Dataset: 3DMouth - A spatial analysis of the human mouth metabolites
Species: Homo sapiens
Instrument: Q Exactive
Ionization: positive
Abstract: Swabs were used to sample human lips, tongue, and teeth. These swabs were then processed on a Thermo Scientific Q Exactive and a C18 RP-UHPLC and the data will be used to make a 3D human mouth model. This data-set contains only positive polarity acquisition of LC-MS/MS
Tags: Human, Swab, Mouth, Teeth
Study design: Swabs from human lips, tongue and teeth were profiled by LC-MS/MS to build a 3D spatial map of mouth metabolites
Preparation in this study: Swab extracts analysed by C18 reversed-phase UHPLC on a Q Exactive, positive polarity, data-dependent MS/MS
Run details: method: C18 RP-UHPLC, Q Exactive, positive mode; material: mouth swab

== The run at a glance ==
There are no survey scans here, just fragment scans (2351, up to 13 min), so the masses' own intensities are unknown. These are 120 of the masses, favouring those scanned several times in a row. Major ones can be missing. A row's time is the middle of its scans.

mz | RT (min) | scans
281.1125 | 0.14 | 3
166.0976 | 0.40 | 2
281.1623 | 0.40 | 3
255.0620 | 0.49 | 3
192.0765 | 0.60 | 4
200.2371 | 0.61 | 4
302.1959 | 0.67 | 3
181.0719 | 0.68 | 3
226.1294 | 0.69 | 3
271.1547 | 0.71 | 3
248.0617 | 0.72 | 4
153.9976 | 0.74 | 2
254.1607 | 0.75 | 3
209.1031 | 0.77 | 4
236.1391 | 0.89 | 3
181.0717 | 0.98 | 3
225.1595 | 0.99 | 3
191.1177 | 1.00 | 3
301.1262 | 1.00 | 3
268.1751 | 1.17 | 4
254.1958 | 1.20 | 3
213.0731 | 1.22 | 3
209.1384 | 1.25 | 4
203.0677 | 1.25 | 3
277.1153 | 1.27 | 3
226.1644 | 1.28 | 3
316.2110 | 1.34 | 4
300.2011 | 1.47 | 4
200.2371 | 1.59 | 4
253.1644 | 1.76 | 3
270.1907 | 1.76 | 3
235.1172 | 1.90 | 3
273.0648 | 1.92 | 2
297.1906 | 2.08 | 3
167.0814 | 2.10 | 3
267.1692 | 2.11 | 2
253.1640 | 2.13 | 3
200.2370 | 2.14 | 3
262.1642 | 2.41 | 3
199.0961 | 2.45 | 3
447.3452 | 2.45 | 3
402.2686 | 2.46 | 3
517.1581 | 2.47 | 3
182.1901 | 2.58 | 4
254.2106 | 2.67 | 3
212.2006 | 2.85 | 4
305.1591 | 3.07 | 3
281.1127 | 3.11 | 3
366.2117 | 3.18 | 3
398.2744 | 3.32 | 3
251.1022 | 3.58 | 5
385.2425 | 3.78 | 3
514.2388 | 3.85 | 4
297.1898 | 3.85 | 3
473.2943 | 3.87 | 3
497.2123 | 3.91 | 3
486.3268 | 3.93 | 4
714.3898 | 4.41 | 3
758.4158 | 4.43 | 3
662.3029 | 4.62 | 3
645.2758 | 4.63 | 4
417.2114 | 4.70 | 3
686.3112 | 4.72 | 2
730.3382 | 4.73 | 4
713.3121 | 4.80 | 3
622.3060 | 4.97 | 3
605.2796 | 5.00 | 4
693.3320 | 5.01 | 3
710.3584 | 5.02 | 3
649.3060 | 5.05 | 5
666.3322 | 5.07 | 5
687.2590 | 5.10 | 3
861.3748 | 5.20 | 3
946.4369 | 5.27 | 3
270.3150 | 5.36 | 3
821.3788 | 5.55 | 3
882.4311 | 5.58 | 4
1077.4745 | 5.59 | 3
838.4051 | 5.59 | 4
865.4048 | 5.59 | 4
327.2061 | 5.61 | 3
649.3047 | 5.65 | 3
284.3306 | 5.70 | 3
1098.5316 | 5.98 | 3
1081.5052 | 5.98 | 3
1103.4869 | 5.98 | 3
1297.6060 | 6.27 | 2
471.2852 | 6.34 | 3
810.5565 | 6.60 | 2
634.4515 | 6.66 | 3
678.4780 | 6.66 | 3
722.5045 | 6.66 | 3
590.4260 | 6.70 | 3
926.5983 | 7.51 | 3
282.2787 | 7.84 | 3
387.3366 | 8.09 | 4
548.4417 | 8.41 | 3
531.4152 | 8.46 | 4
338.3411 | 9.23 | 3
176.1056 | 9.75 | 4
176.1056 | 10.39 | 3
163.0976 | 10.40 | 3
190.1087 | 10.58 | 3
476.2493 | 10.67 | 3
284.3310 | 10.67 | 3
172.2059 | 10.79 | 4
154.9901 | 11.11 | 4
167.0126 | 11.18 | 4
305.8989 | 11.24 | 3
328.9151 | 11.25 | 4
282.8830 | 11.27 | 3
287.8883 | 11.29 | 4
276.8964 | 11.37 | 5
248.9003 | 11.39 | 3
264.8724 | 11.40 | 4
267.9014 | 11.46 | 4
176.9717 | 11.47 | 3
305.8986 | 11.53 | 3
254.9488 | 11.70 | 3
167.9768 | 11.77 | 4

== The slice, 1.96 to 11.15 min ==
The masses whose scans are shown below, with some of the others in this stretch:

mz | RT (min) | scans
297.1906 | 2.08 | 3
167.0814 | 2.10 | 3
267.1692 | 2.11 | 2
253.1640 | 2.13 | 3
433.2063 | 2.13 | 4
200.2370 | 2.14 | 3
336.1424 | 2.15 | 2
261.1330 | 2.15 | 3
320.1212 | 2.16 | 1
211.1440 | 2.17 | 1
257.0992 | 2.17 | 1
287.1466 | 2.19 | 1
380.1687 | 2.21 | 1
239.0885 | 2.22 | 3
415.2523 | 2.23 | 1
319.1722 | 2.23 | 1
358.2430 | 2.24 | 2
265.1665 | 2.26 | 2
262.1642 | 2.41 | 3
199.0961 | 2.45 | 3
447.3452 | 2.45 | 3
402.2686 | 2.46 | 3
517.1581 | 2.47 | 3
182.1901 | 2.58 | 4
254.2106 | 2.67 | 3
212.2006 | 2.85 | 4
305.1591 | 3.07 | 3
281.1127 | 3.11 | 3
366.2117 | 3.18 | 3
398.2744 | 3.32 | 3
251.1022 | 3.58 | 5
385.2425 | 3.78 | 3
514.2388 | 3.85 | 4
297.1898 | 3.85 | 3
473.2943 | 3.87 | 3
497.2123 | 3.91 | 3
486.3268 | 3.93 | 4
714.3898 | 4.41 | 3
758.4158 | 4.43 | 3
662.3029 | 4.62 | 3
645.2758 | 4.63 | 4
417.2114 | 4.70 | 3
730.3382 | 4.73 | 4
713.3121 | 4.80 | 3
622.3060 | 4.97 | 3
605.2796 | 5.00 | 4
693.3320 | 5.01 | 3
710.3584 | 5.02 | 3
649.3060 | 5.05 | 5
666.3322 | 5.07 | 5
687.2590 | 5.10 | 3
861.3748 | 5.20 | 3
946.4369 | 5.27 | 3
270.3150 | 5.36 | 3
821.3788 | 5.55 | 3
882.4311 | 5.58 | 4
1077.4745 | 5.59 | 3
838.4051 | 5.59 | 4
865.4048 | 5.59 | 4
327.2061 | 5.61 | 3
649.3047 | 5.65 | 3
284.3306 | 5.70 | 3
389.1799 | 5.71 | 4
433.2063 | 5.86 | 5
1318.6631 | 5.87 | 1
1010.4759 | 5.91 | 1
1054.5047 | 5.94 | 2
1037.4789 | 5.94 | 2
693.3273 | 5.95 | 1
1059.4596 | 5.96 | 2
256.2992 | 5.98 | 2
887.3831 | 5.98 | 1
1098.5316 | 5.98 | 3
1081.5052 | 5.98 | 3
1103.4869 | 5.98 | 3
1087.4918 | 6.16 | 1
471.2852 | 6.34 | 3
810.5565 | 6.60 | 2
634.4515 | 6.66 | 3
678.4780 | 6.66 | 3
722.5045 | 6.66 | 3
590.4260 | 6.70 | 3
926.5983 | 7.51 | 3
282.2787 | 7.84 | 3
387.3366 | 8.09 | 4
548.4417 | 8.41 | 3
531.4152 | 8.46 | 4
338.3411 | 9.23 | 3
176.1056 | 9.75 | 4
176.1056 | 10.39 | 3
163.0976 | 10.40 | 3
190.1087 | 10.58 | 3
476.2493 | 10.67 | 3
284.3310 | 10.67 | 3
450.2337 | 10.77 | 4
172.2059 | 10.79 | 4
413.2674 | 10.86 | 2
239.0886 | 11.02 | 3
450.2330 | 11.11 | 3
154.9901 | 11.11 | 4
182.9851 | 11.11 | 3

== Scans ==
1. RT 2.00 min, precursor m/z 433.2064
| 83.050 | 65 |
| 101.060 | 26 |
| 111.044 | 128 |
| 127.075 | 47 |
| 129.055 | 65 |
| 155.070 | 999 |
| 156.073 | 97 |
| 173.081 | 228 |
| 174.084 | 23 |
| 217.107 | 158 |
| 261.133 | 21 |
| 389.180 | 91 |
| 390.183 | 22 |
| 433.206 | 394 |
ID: [M+H]+ of C20H32O10; best candidate, uncertain: 1,4,7,14,17,20-hexaoxacyclohexacosane-8,13,21,26-tetrone, O=C1CCCCC(=O)OCCOCCOC(=O)CCCCC(=O)OCCOCCO1. Likely class: Carboxylic acids and derivatives.
Possible structures for C20H32O10 [M+H]+ (probability):
  1,4,7,14,17,20-hexaoxacyclohexacosane-8,13,21,26-tetrone, O=C1CCCCC(=O)OCCOCCOC(=O)CCCCC(=O)OCCOCCO1, p=0.67
  other, p=0.33
Peak formulas, by exact mass:
  83.050: C5H7O+
  111.044: C6H7O2+
  127.075: C7H11O2+
  129.055: C6H9O3+
  173.081: C8H13O4+
  217.107: C10H17O5+
  389.180: C18H29O9+ loss of C2H4O
  433.206: precursor

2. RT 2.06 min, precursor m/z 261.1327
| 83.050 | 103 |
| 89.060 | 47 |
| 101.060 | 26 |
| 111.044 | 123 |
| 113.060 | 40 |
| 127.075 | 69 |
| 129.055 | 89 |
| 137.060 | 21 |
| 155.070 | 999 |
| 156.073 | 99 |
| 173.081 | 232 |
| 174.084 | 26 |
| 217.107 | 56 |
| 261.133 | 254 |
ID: Probably not a sample metabolite as such: magnesium adduct ion, MgC12H19N3O2+.

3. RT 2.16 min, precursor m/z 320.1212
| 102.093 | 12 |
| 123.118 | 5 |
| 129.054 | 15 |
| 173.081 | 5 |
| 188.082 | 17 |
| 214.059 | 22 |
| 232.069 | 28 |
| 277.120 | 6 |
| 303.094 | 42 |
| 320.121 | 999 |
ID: Ion C13H19N3NaO5+, likely [M+Na]+ of C13H19N3O5; structure open.
Peak formulas, by exact mass:
  102.093: C5H12NO+
  123.118: C9H15+
  173.081: C8H13O4+
  232.069: C9H11N3NaO3+ loss of C4H8O2
  303.094: C13H16N2NaO5+ loss of NH3
  320.121: precursor

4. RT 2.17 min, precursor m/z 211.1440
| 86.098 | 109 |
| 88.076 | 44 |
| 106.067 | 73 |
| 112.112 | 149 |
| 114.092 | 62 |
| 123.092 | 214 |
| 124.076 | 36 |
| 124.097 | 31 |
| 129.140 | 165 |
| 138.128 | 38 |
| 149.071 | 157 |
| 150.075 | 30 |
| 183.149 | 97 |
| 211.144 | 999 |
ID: Ion C11H19N2O2+, likely [M+H]+ of C11H18N2O2; structure open.
Possible structures for C11H18N2O2 [M+H]+ (probability):
  Cyclo(proline-leucine), CC(C)CC1NC(=O)C2CCCN2C1=O, p=0.15
  other, p=0.85
Peak formulas, by exact mass:
  86.098: C5H12N+
  88.076: C4H10NO+
  106.067: C7H8N+
  112.112: C7H14N+ loss of C4H5NO2
  114.092: C6H12NO+ loss of C5H7NO
  123.092: C7H11N2+ loss of C4H8O2
  124.076: C7H10NO+ loss of C4H9NO
  129.140: C7H17N2+ loss of C4H2O2
  138.128: C9H16N+ loss of C2H3NO2
  149.071: C8H9N2O+
  183.149: C10H19N2O+ loss of CO
  211.144: precursor

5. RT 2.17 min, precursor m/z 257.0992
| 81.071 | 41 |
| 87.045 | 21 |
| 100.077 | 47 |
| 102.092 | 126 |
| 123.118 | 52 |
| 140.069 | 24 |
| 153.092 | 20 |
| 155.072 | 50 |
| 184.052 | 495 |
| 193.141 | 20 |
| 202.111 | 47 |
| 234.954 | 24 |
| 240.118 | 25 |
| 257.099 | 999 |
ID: Composition C10H18NaO6+; not identified further. This ion alone may not settle the call.

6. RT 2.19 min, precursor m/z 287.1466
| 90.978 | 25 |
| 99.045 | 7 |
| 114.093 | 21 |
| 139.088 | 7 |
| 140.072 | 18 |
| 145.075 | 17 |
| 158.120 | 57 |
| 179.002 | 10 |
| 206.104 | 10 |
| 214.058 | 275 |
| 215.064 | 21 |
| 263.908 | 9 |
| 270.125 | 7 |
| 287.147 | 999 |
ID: Best ion formula, uncertain: C13H20N4NaO2+. This ion alone may not settle the call.
Peak formulas, by exact mass:
  90.978: C3NaO2+
  114.093: C6H12NO+
  140.072: C7H10NO2+
  158.120: C8H16NO2+
  214.058: C9H9N3NaO2+ loss of C4H11N
  287.147: precursor

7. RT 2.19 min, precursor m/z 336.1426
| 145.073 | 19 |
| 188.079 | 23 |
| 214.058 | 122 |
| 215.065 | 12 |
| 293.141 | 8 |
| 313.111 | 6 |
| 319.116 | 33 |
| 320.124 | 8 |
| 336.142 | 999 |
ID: Best ion formula, uncertain: C12H27KNO7+. This ion alone may not settle the call.
Peak formulas, by exact mass:
  319.116: C12H24KO7+ loss of NH3
  336.142: precursor

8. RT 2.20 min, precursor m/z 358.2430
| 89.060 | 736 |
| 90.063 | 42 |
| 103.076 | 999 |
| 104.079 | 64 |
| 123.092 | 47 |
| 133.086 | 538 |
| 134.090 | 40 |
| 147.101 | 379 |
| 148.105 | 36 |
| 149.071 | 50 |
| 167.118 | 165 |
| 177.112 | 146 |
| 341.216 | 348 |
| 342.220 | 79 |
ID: Likely COCCOCCOCCOCCOCCOCCOCCO (C15H32O8, [M+NH4]+). Likely class: Organooxygen compounds.
Possible structures for C15H32O8 [M+NH4]+ (probability):
  COCCOCCOCCOCCOCCOCCOCCO, p=0.76
  other, p=0.24
Peak formulas, by exact mass:
  89.060: C4H9O2+
  103.076: C5H11O2+ (*CCOCCOC)
  147.101: C7H15O3+ (*CCOCCOCCOC)
  177.112: C8H17O4+
  341.216: C15H33O8+ loss of NH3

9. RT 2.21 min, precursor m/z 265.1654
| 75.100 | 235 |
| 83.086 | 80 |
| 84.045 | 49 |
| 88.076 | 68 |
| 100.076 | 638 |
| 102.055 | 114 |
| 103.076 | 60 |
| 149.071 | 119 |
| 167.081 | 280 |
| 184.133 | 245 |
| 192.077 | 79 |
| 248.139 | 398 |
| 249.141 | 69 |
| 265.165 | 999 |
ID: Ion C13H21N4O2+, likely [M+H]+ of C13H20N4O2; structure open. Likely class: Benzene and substituted derivatives.
Peak formulas, by exact mass:
  83.086: C6H11+
  84.045: C4H6NO+
  88.076: C4H10NO+
  100.076: C5H10NO+
  102.055: C4H8NO2+
  103.076: C5H11O2+
  149.071: C8H9N2O+
  167.081: C8H11N2O2+ loss of C5H10N2
  184.133: C10H18NO2+ loss of C3H3N3
  192.077: C9H10N3O2+ loss of C4H11N
  248.139: C13H18N3O2+ loss of NH3
  265.165: precursor

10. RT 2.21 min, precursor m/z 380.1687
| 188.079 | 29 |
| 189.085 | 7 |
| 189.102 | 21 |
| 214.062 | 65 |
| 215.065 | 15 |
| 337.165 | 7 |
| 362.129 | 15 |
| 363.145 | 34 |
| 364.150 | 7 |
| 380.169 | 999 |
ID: Best ion formula, uncertain: C18H23N5NaO3+. This ion alone may not settle the call.
Peak formulas, by exact mass:
  337.165: C17H22N4NaO2+ loss of HNCO
  363.145: C18H20N4NaO3+ loss of NH3
  380.169: precursor

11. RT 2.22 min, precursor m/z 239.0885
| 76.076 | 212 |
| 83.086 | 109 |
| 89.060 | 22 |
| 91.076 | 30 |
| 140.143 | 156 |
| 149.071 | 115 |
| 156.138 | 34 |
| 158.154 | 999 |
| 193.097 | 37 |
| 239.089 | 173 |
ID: Composition C10H16NaO5+; not identified further. This ion alone may not settle the call. Much of the strong signal is not assigned to this ion.

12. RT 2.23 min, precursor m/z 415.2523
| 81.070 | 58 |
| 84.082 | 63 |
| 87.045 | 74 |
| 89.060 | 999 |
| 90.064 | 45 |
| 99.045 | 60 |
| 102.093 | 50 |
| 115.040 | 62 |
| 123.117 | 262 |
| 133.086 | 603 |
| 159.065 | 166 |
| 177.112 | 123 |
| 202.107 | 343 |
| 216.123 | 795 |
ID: Likely Nonaethylene glycol, OCCOCCOCCOCCOCCOCCOCCOCCOCCO (C18H38O10, [M+H]+). Likely class: Organooxygen compounds.
Possible structures for C18H38O10 [M+H]+ (probability):
  Nonaethylene glycol, OCCOCCOCCOCCOCCOCCOCCOCCOCCO, p=0.86
  other, p=0.14
Peak formulas, by exact mass:
  81.070: C6H9+
  87.045: C4H7O2+
  89.060: C4H9O2+ (*CCOCCO)
  99.045: C5H7O2+
  115.040: C5H7O3+
  123.117: C9H15+
  159.065: C7H11O4+
  177.112: C8H17O4+ (*CCOCCOCCOCCO)

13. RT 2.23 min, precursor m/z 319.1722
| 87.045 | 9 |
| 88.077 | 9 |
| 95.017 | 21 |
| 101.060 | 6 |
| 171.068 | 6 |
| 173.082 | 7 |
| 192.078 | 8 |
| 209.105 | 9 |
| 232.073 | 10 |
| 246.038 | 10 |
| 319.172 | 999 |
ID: Composition C13H28NaO7+; not identified further. This ion alone may not settle the call.

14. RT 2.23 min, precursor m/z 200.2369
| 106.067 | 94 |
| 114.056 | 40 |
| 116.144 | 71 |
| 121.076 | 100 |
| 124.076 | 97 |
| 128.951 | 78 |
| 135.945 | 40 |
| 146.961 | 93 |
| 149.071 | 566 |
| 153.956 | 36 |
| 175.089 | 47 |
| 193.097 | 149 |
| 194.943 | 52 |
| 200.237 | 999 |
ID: Best ion formula, uncertain: C13H30N+. This scan alone may not settle the call.

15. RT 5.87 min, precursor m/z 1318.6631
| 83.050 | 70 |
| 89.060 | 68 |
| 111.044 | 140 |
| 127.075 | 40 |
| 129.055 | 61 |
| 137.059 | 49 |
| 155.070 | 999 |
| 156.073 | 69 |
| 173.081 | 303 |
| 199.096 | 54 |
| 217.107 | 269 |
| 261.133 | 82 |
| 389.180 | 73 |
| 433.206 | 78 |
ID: Best ion formula, uncertain: C60H104NO30+. This ion alone may not settle the call.
Peak formulas, by exact mass:
  83.050: C5H7O+
  89.060: C4H9O2+
  111.044: C6H7O2+
  127.075: C7H11O2+
  129.055: C6H9O3+
  137.059: C8H9O2+
  173.081: C8H13O4+
  199.096: C10H15O4+
  217.107: C10H17O5+
  261.133: C12H21O6+

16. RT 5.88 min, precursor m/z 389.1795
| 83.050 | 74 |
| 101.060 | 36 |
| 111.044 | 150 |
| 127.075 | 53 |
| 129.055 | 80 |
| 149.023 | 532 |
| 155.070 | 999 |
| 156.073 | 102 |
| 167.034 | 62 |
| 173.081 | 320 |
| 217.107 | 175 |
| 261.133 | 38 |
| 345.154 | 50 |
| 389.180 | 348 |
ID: [M+H]+ of C18H28O9; best candidate, uncertain: 1,4,7,14,17-pentaoxacyclotricosane-8,13,18,23-tetrone, O=C1CCCCC(=O)OCCOC(=O)CCCCC(=O)OCCOCCO1.
Possible structures for C18H28O9 [M+H]+ (probability):
  1,4,7,14,17-pentaoxacyclotricosane-8,13,18,23-tetrone, O=C1CCCCC(=O)OCCOC(=O)CCCCC(=O)OCCOCCO1, p=0.65
  other, p=0.35
Peak formulas, by exact mass:
  83.050: C5H7O+
  111.044: C6H7O2+
  127.075: C7H11O2+
  129.055: C6H9O3+
  149.023: C8H5O3+
  167.034: C8H7O4+
  173.081: C8H13O4+
  217.107: C10H17O5+
  345.154: C16H25O8+ loss of C2H4O
  389.180: precursor

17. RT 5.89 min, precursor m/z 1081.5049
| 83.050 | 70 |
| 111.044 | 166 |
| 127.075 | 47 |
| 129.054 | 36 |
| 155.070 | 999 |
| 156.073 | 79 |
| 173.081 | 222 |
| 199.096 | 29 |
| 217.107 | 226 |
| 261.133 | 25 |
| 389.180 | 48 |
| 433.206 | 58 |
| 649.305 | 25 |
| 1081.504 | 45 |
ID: Best ion formula, uncertain: C50H81O25+.
Peak formulas, by exact mass:
  83.050: C5H7O+
  111.044: C6H7O2+
  127.075: C7H11O2+
  173.081: C8H13O4+
  217.107: C10H17O5+
  1081.504: precursor

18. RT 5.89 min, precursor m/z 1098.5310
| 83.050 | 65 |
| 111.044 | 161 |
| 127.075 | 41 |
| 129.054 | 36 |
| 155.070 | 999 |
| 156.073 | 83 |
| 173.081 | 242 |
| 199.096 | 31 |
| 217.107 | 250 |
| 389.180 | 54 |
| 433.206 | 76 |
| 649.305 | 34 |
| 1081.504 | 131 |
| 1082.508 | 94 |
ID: Ion C50H84NO25+, likely [M+NH4]+ of C50H80O25; structure open.
Peak formulas, by exact mass:
  83.050: C5H7O+
  111.044: C6H7O2+
  127.075: C7H11O2+
  173.081: C8H13O4+
  217.107: C10H17O5+
  1081.504: C50H81O25+ loss of NH3
  1082.508: C49H80NO25+ loss of CH4

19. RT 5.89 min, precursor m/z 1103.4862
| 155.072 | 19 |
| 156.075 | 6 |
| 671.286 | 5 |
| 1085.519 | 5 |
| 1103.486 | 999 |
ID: Appears at about the same time as scan 18, and together they fit one molecule, C50H80O25, as [M+NH4]+ there and [M+Na]+ here. From this scan alone: Best ion formula, uncertain: C52H79O25+. This scan alone may not settle the call.
Possible structures for C52H78O25 [M+H]+ (probability):
  COCC1OC(OC2C(COCc3ccccc3)OC(C)C(OC)C2OC)C(OC)C(OC)C1OC1OC(CO)C(OC2OC(CO)C(OC3OC4COC(c5ccccc5)OC4C(O)C3O)C(O)C2O)C(OC)C1OC, p=0.11
  other, p=0.89
Peak formulas, by exact mass:
  671.286: C32H47O15+
  1103.486: precursor

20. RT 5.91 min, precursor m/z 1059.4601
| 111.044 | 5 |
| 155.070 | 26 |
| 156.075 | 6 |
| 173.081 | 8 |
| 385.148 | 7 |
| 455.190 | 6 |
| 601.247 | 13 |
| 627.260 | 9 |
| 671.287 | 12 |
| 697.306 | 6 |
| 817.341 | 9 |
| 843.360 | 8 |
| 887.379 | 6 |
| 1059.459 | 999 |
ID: Ion C48H76NaO24+, likely [M+Na]+ of C48H76O24; structure open. This ion alone may not settle the call.
Peak formulas, by exact mass:
  111.044: C6H7O2+
  1059.459: precursor

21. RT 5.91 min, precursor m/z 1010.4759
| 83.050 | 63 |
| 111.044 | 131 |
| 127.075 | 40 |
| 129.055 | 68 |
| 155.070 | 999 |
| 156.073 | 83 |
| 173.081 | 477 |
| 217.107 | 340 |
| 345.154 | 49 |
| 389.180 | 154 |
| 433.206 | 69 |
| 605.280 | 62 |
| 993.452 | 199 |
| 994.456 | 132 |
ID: Best ion formula, uncertain: C46H76NO23+.
Peak formulas, by exact mass:
  83.050: C5H7O+
  111.044: C6H7O2+
  127.075: C7H11O2+
  129.055: C6H9O3+
  173.081: C8H13O4+
  217.107: C10H17O5+
  345.154: C16H25O8+
  605.280: C28H45O14+
  993.452: C46H73O23+ loss of NH3
  994.456: C45H72NO23+ loss of CH4

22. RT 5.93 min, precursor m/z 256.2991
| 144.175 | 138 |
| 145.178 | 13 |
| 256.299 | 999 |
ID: Composition C17H38N+; not identified further. Likely class: Organonitrogen compounds.
Peak formulas, by exact mass:
  144.175: C9H22N+
  256.299: precursor

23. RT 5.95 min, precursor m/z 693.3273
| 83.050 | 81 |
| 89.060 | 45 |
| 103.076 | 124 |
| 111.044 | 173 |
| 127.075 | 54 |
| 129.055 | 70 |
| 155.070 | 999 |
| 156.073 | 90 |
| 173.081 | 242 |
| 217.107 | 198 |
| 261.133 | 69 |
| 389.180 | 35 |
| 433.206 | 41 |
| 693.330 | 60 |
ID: Ion C32H53O16+, likely [M+H]+ of C32H52O16; structure open.
Peak formulas, by exact mass:
  83.050: C5H7O+
  89.060: C4H9O2+
  103.076: C5H11O2+
  111.044: C6H7O2+
  127.075: C7H11O2+
  129.055: C6H9O3+
  173.081: C8H13O4+
  217.107: C10H17O5+
  261.133: C12H21O6+
  433.206: C20H33O10+
  693.330: precursor

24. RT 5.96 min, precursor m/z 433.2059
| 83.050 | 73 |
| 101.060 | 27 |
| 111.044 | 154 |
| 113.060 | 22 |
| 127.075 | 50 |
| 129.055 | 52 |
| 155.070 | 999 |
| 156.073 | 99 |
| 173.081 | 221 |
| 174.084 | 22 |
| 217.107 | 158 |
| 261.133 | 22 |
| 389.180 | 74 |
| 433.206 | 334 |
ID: [M+H]+ of C20H32O10; best candidate, uncertain: 1,4,7,14,17,20-hexaoxacyclohexacosane-8,13,21,26-tetrone, O=C1CCCCC(=O)OCCOCCOC(=O)CCCCC(=O)OCCOCCO1. Likely class: Carboxylic acids and derivatives.
Possible structures for C20H32O10 [M+H]+ (probability):
  1,4,7,14,17,20-hexaoxacyclohexacosane-8,13,21,26-tetrone, O=C1CCCCC(=O)OCCOCCOC(=O)CCCCC(=O)OCCOCCO1, p=0.67
  other, p=0.33
Peak formulas, by exact mass:
  83.050: C5H7O+
  111.044: C6H7O2+
  127.075: C7H11O2+
  129.055: C6H9O3+
  173.081: C8H13O4+
  217.107: C10H17O5+
  389.180: C18H29O9+ loss of C2H4O
  433.206: precursor

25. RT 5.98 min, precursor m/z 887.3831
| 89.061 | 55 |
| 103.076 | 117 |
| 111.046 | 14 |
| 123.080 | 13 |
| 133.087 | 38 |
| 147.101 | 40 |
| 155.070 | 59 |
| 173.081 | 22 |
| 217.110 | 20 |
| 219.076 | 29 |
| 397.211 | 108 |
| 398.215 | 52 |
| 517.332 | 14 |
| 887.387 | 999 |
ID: Ion C40H64NaO20+, likely [M+Na]+ of C40H64O20; structure open. This ion alone may not settle the call.
Peak formulas, by exact mass:
  89.061: C4H9O2+
  103.076: C5H11O2+
  111.046: C6H7O2+
  123.080: C8H11O+
  147.101: C7H15O3+
  219.076: C14H12NaO+
  887.387: precursor

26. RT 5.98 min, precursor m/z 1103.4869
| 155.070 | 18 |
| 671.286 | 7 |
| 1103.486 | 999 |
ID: Appears at about the same time as scan 18, and together they fit one molecule, C50H80O25, as [M+NH4]+ there and [M+Na]+ here. From this scan alone: Best ion formula, uncertain: C52H79O25+. This scan alone may not settle the call.
Possible structures for C52H78O25 [M+H]+ (probability):
  COCC1OC(OC2C(COCc3ccccc3)OC(C)C(OC)C2OC)C(OC)C(OC)C1OC1OC(CO)C(OC2OC(CO)C(OC3OC4COC(c5ccccc5)OC4C(O)C3O)C(O)C2O)C(OC)C1OC, p=0.11
  other, p=0.89
Peak formulas, by exact mass:
  671.286: C32H47O15+
  1103.486: precursor

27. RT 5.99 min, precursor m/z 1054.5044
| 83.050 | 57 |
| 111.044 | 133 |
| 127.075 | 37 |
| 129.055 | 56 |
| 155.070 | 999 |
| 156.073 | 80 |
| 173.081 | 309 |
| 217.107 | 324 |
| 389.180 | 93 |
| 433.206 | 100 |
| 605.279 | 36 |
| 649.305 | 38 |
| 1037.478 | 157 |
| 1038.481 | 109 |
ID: Appears at about the same time as scan 20, and together they fit one molecule, C48H76O24, as [M+Na]+ there and [M+NH4]+ here. That would make the ion C48H80NO24+.
Peak formulas, by exact mass:
  83.050: C5H7O+
  111.044: C6H7O2+
  129.055: C6H9O3+
  173.081: C8H13O4+
  217.107: C10H17O5+
  1037.478: C48H77O24+ loss of NH3
  1038.481: C47H76NO24+ loss of CH4

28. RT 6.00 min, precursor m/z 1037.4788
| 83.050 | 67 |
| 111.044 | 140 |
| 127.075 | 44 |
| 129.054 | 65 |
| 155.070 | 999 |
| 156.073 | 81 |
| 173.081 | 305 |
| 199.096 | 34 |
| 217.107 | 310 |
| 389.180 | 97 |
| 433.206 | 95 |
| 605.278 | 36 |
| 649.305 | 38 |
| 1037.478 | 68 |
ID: Appears at about the same time as scan 20, and together they fit one molecule, C48H76O24, as [M+Na]+ there and [M+H]+ here. That would make the ion C48H77O24+.
Peak formulas, by exact mass:
  83.050: C5H7O+
  111.044: C6H7O2+
  127.075: C7H11O2+
  129.054: C6H9O3+
  173.081: C8H13O4+
  217.107: C10H17O5+
  1037.478: precursor

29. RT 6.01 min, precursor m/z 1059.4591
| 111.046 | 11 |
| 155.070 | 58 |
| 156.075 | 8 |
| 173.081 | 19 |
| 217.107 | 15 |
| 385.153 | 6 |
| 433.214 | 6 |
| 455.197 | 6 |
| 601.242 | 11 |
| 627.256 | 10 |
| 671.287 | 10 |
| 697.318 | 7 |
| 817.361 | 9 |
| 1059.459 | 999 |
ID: Ion C48H76NaO24+, likely [M+Na]+ of C48H76O24; structure open. This ion alone may not settle the call.
Peak formulas, by exact mass:
  111.046: C6H7O2+
  1059.459: precursor

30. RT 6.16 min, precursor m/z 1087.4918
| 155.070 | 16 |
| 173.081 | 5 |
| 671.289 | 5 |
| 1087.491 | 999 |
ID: Best ion formula, uncertain: C50H80NaO24+. This ion alone may not settle the call.

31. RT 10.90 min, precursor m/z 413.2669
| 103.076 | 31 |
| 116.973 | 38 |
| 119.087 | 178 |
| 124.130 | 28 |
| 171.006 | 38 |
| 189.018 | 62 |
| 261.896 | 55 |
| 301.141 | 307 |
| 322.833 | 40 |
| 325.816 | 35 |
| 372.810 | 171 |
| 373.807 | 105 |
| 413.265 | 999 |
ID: Ion C24H38NaO4+, likely [M+Na]+ of C24H38O4; structure open. Likely class: Benzene and substituted derivatives.
Possible structures for C24H38O4 [M+Na]+ (probability):
  Diisooctyl phthalate, CC(C)CCCCCOC(=O)c1ccccc1C(=O)OCCCCCC(C)C, p=0.25
  Dioctyl Phthalate, CCCCCCCCOC(=O)c1ccccc1C(=O)OCCCCCCCC, p=0.20
  Bis(2-ethylhexyl) terephthalate, CCCCC(CC)COC(=O)c1ccc(C(=O)OCC(CC)CCCC)cc1, p=0.11
  bis(2-ethylhexyl) benzene-1,3-dicarboxylate, CCCCC(CC)COC(=O)c1cccc(C(=O)OCC(CC)CCCC)c1, p=0.09
  other, p=0.35
Peak formulas, by exact mass:
  103.076: C5H11O2+
  119.087: C9H11+
  301.141: C16H22NaO4+
  413.265: precursor

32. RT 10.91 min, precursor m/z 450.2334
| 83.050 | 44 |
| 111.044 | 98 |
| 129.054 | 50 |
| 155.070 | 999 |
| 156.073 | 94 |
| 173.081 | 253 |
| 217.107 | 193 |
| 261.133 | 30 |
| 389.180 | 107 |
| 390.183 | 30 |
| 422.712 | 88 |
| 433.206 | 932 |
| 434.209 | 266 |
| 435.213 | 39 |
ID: Likely 1,4,7,14,17,20-hexaoxacyclohexacosane-8,13,21,26-tetrone, O=C1CCCCC(=O)OCCOCCOC(=O)CCCCC(=O)OCCOCCO1 (C20H32O10, [M+NH4]+). Likely class: Carboxylic acids and derivatives.
Possible structures for C20H32O10 [M+NH4]+ (probability):
  1,4,7,14,17,20-hexaoxacyclohexacosane-8,13,21,26-tetrone, O=C1CCCCC(=O)OCCOCCOC(=O)CCCCC(=O)OCCOCCO1, p=0.74
  other, p=0.26
Peak formulas, by exact mass:
  83.050: C5H7O+
  111.044: C6H7O2+
  129.054: C6H9O3+
  173.081: C8H13O4+
  217.107: C10H17O5+
  389.180: C18H29O9+ loss of C2H7NO
  433.206: C20H33O10+ loss of NH3

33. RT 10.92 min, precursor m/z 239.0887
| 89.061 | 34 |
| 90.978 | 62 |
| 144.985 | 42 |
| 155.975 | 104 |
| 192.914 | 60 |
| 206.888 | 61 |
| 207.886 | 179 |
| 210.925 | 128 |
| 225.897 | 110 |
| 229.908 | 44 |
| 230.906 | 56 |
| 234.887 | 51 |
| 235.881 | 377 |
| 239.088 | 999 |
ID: Composition C10H16NaO5+; not identified further. This ion alone may not settle the call.

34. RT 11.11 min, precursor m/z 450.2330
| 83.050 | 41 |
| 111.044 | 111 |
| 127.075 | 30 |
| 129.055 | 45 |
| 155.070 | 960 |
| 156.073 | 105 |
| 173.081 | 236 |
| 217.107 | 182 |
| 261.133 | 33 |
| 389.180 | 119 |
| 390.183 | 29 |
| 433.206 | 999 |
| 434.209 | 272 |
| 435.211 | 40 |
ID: Likely 1,4,7,14,17,20-hexaoxacyclohexacosane-8,13,21,26-tetrone, O=C1CCCCC(=O)OCCOCCOC(=O)CCCCC(=O)OCCOCCO1 (C20H32O10, [M+NH4]+). Likely class: Carboxylic acids and derivatives.
Possible structures for C20H32O10 [M+NH4]+ (probability):
  1,4,7,14,17,20-hexaoxacyclohexacosane-8,13,21,26-tetrone, O=C1CCCCC(=O)OCCOCCOC(=O)CCCCC(=O)OCCOCCO1, p=0.74
  other, p=0.26
Peak formulas, by exact mass:
  83.050: C5H7O+
  111.044: C6H7O2+
  129.055: C6H9O3+
  173.081: C8H13O4+
  217.107: C10H17O5+
  389.180: C18H29O9+ loss of C2H7NO
  433.206: C20H33O10+ loss of NH3

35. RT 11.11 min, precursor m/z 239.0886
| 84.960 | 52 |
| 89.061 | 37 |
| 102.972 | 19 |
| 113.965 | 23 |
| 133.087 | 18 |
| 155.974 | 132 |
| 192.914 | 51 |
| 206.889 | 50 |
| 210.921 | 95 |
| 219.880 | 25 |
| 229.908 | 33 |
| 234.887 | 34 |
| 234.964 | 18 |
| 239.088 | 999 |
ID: Reads as inorganic or metal-containing ion. This scan alone may not settle the call.

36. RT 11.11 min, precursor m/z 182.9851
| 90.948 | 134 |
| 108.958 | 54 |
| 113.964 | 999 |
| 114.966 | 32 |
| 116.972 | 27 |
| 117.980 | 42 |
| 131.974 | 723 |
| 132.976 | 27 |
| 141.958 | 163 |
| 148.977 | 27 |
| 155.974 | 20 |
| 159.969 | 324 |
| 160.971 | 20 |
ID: Reads as inorganic or metal-containing ion.

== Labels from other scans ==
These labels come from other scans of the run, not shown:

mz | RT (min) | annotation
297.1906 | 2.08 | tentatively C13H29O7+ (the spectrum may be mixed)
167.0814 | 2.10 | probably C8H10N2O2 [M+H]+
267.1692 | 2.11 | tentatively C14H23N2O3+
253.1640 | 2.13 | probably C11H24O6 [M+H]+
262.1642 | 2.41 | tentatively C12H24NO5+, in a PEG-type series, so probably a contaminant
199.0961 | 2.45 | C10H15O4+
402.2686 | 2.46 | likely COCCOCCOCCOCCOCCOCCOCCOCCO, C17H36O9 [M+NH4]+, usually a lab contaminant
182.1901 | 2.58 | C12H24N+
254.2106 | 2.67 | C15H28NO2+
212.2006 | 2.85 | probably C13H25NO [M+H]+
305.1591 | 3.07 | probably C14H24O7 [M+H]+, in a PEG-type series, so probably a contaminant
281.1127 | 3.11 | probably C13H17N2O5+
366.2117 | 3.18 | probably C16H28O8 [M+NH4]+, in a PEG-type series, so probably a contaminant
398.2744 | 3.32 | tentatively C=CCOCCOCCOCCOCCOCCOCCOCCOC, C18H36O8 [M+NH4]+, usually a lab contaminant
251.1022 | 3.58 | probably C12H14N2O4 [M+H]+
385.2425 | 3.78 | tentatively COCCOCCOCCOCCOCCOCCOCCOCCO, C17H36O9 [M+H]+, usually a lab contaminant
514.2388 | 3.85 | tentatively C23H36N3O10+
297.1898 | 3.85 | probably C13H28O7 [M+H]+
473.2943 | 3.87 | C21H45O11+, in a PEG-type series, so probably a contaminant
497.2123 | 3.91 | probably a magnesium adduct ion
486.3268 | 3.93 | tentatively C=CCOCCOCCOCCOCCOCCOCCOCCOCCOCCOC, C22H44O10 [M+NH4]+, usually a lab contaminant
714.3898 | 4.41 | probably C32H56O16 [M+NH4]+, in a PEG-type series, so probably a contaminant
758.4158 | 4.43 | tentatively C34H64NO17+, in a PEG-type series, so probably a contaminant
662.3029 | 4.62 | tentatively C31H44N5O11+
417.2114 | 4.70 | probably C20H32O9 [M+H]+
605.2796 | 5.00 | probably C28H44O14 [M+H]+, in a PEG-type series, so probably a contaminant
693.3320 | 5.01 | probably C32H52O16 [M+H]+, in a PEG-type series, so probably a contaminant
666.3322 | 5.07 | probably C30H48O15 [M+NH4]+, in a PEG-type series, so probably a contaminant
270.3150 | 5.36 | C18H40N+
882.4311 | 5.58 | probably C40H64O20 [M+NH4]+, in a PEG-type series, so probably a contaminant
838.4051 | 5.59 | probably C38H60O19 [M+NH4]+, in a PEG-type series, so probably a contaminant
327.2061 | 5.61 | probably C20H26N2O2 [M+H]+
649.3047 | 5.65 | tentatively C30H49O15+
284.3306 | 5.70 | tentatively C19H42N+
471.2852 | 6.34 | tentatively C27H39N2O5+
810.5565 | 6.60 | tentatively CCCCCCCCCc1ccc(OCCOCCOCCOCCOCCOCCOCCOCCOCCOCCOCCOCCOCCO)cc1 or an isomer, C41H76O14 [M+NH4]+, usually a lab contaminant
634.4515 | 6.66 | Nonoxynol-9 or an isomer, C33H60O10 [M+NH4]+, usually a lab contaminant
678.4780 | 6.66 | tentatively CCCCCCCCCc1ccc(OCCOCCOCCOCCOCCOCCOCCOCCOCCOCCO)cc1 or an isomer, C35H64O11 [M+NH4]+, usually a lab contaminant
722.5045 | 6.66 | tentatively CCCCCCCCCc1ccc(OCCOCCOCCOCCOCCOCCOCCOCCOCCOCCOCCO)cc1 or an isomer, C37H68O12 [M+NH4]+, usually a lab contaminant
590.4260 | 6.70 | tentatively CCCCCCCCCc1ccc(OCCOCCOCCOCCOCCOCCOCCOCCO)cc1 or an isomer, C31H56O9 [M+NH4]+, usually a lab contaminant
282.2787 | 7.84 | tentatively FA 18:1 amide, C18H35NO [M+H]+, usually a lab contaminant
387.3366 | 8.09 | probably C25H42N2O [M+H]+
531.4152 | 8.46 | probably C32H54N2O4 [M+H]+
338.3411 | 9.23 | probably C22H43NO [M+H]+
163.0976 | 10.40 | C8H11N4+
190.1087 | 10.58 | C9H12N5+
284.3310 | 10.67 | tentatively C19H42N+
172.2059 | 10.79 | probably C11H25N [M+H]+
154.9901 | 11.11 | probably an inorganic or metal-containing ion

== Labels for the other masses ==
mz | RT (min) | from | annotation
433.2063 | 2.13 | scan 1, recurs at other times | tentatively 1,4,7,14,17,20-hexaoxacyclohexacosane-8,13,21,26-tetrone, C20H32O10 [M+H]+, usually a lab contaminant (perhaps background, or a peak's tail)
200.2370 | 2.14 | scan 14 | tentatively C13H30N+
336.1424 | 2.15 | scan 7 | tentatively C12H27KNO7+
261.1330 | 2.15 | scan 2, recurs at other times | probably a magnesium adduct ion (perhaps background, or a peak's tail)
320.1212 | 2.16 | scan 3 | probably C13H19N3O5 [M+Na]+
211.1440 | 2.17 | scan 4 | probably C11H18N2O2 [M+H]+
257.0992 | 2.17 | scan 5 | probably C10H18NaO6+
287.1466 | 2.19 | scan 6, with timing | probably [M+Na]+ of the molecule that gives 265.1665 (C13H20N4O2)
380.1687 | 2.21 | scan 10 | tentatively C18H23N5NaO3+
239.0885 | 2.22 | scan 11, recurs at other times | probably C10H16NaO5+ (the spectrum may be mixed) (perhaps background, or a peak's tail)
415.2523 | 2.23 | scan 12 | likely Nonaethylene glycol, C18H38O10 [M+H]+, usually a lab contaminant
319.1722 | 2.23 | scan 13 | probably C13H28NaO7+
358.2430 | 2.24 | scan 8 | likely COCCOCCOCCOCCOCCOCCOCCO, C15H32O8 [M+NH4]+, usually a lab contaminant
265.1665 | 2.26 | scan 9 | probably C13H20N4O2 [M+H]+
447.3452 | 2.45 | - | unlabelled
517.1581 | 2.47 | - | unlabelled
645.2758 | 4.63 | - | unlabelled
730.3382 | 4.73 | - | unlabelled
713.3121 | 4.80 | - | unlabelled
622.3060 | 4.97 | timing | probably [M+NH4]+ of the molecule that gives 605.2796 (C28H44O14), in a PEG-type series, so probably a contaminant
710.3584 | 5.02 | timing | probably [M+NH4]+ of the molecule that gives 693.3320 (C32H52O16), in a PEG-type series, so probably a contaminant
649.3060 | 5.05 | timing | probably [M+H]+ of the molecule that gives 666.3322 (C30H48O15), in a PEG-type series, so probably a contaminant
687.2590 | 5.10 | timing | probably [M+K]+ of the molecule that gives 666.3322 (C30H48O15), in a PEG-type series, so probably a contaminant
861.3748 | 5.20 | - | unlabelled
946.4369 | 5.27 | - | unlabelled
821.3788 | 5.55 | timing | probably [M+H]+ of the molecule that gives 838.4051 (C38H60O19), in a PEG-type series, so probably a contaminant
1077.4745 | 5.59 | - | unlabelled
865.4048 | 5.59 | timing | probably [M+H]+ of the molecule that gives 882.4311 (C40H64O20), in a PEG-type series, so probably a contaminant
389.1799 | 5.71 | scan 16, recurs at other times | tentatively 1,4,7,14,17-pentaoxacyclotricosane-8,13,18,23-tetrone, C18H28O9 [M+H]+, usually a lab contaminant (perhaps background, or a peak's tail)
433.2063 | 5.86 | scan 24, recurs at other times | tentatively 1,4,7,14,17,20-hexaoxacyclohexacosane-8,13,21,26-tetrone, C20H32O10 [M+H]+, usually a lab contaminant (perhaps background, or a peak's tail)
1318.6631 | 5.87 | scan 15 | tentatively C60H104NO30+
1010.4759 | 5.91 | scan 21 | tentatively C46H76NO23+
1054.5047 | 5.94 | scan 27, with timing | probably [M+NH4]+ of the molecule that gives 1037.4789 (C48H76O24)
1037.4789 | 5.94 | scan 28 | probably C48H76O24 [M+H]+
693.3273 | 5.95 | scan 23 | probably C32H52O16 [M+H]+
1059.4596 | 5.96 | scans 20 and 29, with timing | probably [M+Na]+ of the molecule that gives 1037.4789 (C48H76O24)
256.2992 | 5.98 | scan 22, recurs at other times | C17H38N+ (perhaps background, or a peak's tail)
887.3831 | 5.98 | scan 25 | probably C40H64O20 [M+Na]+
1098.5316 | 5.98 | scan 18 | probably C50H80O25 [M+NH4]+
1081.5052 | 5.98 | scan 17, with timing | probably [M+H]+ of the molecule that gives 1098.5316 (C50H80O25)
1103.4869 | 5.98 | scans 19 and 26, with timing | tentatively C52H79O25+, though it may just be [M+Na]+ of the molecule that gives 1098.5316 (C50H80O25)
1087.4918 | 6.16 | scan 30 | tentatively C50H80NaO24+
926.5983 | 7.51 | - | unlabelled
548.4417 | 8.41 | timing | probably [M+NH4]+ of the molecule that gives 531.4152 (C32H54N2O4)
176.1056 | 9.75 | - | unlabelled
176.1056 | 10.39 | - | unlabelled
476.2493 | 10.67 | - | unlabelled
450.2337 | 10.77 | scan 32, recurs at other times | likely 1,4,7,14,17,20-hexaoxacyclohexacosane-8,13,21,26-tetrone, C20H32O10 [M+NH4]+, usually a lab contaminant (perhaps background, or a peak's tail)
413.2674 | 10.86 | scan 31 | probably C24H38O4 [M+Na]+
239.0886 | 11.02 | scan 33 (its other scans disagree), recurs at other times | probably C10H16NaO5+ (perhaps background, or a peak's tail)
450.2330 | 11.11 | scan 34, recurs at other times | likely 1,4,7,14,17,20-hexaoxacyclohexacosane-8,13,21,26-tetrone, C20H32O10 [M+NH4]+, usually a lab contaminant (perhaps background, or a peak's tail)
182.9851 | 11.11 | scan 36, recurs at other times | probably an inorganic or metal-containing ion (perhaps background, or a peak's tail)

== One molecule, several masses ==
- At 2.26 min, 2 masses probably come from one molecule, C13H20N4O2: 265.1665 [M+H]+ and 287.1466 [M+Na]+.
- At 5.00 min, 2 masses probably come from one molecule, C28H44O14, in a PEG-type series, so probably a contaminant: 605.2796 [M+H]+ and 622.3060 [M+NH4]+.
- At 5.01 min, 2 masses probably come from one molecule, C32H52O16, in a PEG-type series, so probably a contaminant: 693.3320 [M+H]+ and 710.3584 [M+NH4]+.
- At 5.07 min, 3 masses probably come from one molecule, C30H48O15, in a PEG-type series, so probably a contaminant: 666.3322 [M+NH4]+, 649.3060 [M+H]+ and 687.2590 [M+K]+.
- At 5.58 min, 2 masses probably come from one molecule, C40H64O20, in a PEG-type series, so probably a contaminant: 882.4311 [M+NH4]+ and 865.4048 [M+H]+.
- At 5.59 min, 2 masses probably come from one molecule, C38H60O19, in a PEG-type series, so probably a contaminant: 838.4051 [M+NH4]+ and 821.3788 [M+H]+.
- At 5.94 min, 3 masses probably come from one molecule, C48H76O24: 1037.4789 [M+H]+, 1059.4596 [M+Na]+ and 1054.5047 [M+NH4]+.
- At 5.98 min, 2 masses probably come from one molecule, C50H80O25: 1098.5316 [M+NH4]+ and 1081.5052 [M+H]+.
- At 8.46 min, 2 masses probably come from one molecule, C32H54N2O4: 531.4152 [M+H]+ and 548.4417 [M+NH4]+.